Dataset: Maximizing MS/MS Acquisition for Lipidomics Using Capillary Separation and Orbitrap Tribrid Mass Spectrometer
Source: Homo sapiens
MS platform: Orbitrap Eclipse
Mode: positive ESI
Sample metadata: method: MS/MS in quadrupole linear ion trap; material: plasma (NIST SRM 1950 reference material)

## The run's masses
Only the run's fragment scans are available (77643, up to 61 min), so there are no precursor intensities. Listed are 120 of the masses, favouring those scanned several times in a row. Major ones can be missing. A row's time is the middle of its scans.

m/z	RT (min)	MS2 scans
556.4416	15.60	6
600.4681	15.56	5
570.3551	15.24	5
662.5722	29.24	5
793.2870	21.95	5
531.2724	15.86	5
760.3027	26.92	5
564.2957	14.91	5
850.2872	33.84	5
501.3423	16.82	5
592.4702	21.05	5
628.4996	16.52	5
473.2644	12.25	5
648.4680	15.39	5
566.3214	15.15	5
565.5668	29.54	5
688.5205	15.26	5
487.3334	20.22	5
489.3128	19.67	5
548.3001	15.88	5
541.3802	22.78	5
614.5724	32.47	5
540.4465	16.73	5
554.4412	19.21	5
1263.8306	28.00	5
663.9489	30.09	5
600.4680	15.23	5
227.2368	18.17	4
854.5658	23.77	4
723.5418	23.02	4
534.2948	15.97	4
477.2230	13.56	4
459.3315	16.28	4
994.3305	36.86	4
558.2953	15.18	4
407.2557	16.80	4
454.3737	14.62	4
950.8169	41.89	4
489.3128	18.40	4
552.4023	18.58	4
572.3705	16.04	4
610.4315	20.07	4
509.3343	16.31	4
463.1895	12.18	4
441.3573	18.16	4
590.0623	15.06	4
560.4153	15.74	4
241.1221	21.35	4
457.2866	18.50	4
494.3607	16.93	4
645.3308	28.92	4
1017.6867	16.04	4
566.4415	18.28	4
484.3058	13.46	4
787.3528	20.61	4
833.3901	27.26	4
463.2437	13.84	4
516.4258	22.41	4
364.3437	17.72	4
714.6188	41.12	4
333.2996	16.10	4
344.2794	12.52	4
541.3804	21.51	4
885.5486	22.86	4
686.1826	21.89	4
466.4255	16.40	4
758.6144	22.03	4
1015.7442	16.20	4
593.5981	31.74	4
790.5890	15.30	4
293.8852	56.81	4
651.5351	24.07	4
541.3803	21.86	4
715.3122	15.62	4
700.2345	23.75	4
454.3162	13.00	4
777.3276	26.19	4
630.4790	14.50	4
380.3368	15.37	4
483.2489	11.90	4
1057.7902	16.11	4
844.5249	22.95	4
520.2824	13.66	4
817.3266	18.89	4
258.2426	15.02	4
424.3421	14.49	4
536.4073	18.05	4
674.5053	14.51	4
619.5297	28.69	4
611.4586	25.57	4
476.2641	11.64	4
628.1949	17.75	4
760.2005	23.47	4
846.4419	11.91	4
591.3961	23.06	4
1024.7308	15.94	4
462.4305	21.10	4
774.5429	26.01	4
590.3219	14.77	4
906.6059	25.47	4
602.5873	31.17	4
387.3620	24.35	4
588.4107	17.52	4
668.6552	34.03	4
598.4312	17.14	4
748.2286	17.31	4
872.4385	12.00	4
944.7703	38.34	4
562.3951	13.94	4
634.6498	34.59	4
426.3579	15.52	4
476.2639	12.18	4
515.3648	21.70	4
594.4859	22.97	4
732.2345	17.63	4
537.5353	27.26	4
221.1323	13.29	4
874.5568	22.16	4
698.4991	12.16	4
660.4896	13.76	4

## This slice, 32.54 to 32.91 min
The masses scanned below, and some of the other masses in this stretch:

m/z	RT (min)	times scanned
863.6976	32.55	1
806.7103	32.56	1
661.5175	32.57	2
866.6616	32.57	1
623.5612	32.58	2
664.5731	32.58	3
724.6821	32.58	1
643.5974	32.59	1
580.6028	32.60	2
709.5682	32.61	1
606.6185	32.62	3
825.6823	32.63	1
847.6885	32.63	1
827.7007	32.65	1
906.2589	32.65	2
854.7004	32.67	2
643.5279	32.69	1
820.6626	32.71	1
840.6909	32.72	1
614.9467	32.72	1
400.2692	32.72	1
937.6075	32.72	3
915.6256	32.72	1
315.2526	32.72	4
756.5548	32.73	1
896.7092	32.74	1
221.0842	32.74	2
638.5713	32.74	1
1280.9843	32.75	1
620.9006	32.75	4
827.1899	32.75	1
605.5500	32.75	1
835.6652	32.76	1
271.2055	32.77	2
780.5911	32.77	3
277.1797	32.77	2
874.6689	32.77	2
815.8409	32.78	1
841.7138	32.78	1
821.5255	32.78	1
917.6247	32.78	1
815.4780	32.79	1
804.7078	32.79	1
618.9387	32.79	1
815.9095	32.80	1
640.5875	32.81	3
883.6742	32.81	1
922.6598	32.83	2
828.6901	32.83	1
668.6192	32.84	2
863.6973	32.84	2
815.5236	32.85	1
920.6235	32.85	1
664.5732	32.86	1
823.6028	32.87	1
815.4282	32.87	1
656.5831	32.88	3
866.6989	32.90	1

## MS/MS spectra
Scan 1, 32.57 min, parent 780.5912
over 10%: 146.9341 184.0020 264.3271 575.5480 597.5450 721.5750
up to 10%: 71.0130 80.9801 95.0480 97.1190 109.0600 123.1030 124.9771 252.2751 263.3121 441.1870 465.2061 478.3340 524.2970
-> Ion formula probably C45H83NO7P+. This scan alone may not settle the call.

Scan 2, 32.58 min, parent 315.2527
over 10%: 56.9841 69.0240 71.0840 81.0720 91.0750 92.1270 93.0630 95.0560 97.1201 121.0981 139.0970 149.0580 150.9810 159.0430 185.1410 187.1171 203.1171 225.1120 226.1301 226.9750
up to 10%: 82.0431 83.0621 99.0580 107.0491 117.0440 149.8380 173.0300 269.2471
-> No confident formula. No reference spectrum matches.

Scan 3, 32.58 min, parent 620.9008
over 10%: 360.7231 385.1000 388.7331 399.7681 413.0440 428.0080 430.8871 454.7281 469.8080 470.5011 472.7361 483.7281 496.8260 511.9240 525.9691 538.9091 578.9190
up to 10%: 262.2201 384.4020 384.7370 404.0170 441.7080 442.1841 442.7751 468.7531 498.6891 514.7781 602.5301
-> Reads as inorganic or metal-containing ion.

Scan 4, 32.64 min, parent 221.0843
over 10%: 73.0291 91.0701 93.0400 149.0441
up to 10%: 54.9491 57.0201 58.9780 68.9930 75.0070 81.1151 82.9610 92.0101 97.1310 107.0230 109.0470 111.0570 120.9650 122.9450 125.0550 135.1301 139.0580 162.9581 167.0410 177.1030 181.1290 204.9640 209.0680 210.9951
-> No confident formula. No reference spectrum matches.

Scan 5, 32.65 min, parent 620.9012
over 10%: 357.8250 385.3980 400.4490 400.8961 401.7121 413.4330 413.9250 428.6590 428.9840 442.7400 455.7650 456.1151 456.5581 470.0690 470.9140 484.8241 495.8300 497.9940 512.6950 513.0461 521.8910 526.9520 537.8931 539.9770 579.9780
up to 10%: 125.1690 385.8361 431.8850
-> Reads as inorganic or metal-containing ion.

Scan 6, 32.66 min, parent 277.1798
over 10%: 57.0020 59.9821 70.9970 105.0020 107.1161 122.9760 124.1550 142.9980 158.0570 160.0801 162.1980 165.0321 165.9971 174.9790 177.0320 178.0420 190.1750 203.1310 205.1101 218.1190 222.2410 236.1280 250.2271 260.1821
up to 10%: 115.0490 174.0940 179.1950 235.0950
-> Ion formula probably C17H25O3+. This ion alone may not settle the call. Much of the strong signal is not assigned to this ion.

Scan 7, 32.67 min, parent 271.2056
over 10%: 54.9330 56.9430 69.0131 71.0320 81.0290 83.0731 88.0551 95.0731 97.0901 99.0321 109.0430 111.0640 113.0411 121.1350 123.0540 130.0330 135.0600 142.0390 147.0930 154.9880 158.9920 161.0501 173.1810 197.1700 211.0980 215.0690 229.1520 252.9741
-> No confident formula. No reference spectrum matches.

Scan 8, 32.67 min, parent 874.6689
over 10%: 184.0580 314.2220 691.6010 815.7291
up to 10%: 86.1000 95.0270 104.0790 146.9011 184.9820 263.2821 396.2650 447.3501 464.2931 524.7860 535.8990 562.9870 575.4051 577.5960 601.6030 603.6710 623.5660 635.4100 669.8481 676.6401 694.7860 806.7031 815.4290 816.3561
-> Ion formula probably C52H93NO7P+. This scan alone may not settle the call.

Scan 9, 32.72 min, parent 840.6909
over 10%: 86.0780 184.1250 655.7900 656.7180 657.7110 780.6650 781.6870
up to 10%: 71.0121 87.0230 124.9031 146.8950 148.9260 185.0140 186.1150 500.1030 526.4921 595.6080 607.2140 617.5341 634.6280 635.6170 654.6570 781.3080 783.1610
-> Ion formula probably C46H96N3NaO6P+. This ion alone may not settle the call.

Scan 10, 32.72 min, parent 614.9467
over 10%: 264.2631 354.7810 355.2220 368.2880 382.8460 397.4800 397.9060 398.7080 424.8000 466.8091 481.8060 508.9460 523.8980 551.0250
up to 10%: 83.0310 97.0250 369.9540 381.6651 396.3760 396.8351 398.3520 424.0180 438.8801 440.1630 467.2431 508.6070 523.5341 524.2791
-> Reads as inorganic or metal-containing ion.

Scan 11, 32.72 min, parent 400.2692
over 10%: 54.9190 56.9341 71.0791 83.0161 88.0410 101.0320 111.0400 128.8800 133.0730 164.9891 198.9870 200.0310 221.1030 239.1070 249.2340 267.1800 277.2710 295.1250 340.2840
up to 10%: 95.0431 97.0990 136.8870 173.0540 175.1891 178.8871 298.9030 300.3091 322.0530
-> Ion formula probably C21H38NO6+. Much of the strong signal is not assigned to this ion.

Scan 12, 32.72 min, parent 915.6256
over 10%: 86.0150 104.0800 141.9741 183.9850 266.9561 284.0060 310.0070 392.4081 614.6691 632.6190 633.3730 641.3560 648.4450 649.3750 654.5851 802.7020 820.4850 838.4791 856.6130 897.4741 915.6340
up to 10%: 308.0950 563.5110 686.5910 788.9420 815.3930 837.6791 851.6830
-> Ion formula probably C52H93KO8P+. This ion alone may not settle the call.

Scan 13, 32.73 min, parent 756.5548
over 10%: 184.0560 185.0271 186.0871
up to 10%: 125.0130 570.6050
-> Ion formula probably C42H79NO8P+. This scan alone may not settle the call.

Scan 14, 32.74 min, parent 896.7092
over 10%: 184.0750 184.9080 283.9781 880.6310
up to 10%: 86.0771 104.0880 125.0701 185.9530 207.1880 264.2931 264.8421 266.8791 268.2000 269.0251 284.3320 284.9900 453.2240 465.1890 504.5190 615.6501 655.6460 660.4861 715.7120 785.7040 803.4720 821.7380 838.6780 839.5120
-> Likely the lipid PC 44:3 (C52H98NO8P, [M+H]+).
Peak assignments:
  184.0750 = C12H10NO+

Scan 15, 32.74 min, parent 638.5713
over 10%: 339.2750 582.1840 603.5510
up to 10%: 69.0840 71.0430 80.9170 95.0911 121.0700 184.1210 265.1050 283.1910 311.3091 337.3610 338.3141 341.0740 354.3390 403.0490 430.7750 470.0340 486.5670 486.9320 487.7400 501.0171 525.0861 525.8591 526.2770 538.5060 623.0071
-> Ion formula probably C39H76NO5+.

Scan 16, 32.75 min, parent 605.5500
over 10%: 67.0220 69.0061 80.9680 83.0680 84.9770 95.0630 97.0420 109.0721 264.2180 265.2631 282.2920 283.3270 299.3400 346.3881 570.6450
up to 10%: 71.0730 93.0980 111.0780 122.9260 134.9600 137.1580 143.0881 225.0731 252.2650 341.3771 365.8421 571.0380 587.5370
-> Ion formula C39H73O4+; adduct and structure open. This scan alone may not settle the call. Much of the strong signal is not assigned to this ion.

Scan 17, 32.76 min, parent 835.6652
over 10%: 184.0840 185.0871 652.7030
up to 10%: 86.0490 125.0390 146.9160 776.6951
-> C47H93N2NaO6P+; most likely C47H93N2O6P as [M+Na]+. No structure assigned. Likely class: Sphingolipids. This scan alone may not settle the call.
Peak assignments:
  184.0840 = C8H12N2O3+•

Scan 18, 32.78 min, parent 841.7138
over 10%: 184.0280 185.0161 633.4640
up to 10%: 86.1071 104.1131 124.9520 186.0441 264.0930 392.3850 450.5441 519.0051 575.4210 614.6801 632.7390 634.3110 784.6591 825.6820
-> Likely the lipid SM 44:2;O2 (C49H97N2O6P, [M+H]+). This scan alone may not settle the call.
Peak assignments:
  184.0280 = C8H9O3P+•

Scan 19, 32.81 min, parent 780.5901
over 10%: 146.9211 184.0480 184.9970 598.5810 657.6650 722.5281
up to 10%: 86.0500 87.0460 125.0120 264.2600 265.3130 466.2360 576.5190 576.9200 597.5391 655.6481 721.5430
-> Ion formula probably C45H83NO7P+.
Peak assignments:
  597.5391 = C44H69+

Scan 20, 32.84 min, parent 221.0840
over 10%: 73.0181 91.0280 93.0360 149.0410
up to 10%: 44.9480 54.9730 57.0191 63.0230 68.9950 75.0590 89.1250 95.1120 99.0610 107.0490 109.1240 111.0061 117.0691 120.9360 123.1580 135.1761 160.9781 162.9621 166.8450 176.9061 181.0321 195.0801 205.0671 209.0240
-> Candidate ion formulas, none certain: C9H17O4S+, score 0.13. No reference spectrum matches.

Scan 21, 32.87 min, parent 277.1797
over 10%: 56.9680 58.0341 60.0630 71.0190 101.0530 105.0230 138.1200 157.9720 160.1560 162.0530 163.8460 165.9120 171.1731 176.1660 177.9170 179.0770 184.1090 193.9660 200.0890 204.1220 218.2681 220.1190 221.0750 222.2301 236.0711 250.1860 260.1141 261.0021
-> Ion formula probably C17H25O3+. Much of the strong signal is not assigned to this ion.

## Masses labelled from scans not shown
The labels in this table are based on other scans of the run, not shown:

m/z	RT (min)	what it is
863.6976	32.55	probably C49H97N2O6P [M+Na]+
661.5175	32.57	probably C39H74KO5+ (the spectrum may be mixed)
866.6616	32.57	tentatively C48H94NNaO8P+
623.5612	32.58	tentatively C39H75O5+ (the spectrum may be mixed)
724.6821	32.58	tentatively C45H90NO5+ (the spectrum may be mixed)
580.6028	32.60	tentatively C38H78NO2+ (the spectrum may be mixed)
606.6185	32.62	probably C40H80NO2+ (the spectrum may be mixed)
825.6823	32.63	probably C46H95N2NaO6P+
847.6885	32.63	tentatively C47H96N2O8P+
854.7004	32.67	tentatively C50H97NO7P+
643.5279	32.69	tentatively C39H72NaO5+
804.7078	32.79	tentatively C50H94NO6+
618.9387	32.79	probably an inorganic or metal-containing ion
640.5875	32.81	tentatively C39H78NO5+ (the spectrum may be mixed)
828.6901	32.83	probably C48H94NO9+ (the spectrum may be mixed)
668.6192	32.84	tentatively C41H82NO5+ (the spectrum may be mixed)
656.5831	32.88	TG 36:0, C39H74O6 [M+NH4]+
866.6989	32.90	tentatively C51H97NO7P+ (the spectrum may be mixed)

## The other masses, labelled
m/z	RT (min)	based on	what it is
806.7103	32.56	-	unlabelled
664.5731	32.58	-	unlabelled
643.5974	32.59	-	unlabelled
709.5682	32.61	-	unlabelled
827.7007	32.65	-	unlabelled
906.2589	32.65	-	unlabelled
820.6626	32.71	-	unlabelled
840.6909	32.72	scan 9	tentatively C46H96N3NaO6P+
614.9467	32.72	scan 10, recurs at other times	probably an inorganic or metal-containing ion (perhaps background, or a peak's tail)
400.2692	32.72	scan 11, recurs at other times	tentatively C21H38NO6+ (the spectrum may be mixed) (perhaps background, or a peak's tail)
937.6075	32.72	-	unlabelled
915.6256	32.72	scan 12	tentatively C52H93KO8P+
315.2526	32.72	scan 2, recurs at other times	unlabelled (perhaps background, or a peak's tail)
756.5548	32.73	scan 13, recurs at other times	tentatively C42H79NO8P+ (perhaps background, or a peak's tail)
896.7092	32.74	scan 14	likely PC 44:3, C52H98NO8P [M+H]+
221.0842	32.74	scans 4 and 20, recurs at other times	unlabelled (perhaps background, or a peak's tail)
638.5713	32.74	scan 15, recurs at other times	tentatively C39H76NO5+ (perhaps background, or a peak's tail)
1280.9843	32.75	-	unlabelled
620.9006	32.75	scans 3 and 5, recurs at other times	probably an inorganic or metal-containing ion (perhaps background, or a peak's tail)
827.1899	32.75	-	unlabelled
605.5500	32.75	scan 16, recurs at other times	probably C39H73O4+ (the spectrum may be mixed) (perhaps background, or a peak's tail)
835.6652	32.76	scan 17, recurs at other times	probably C47H93N2O6P [M+Na]+ (perhaps background, or a peak's tail)
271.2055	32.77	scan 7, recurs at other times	unlabelled (perhaps background, or a peak's tail)
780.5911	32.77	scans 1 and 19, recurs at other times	tentatively C45H83NO7P+ (perhaps background, or a peak's tail)
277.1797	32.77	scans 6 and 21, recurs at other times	tentatively C17H25O3+ (the spectrum may be mixed) (perhaps background, or a peak's tail)
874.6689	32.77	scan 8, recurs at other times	tentatively C52H93NO7P+ (perhaps background, or a peak's tail)
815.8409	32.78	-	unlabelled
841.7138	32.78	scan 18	likely SM 44:2;O2, C49H97N2O6P [M+H]+
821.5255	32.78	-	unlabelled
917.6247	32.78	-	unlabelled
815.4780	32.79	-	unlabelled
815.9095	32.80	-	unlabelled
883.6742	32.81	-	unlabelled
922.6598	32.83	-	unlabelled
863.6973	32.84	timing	probably [M+Na]+ of the molecule that gives 841.7138 (likely SM 44:2;O2)
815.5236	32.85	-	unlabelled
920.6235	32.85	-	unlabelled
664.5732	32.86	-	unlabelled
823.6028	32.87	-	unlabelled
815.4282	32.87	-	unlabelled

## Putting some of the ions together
- At 32.78 min, 2 masses probably come from one molecule, likely SM 44:2;O2 (C49H97N2O6P): 841.7138 [M+H]+ and 863.6973 [M+Na]+.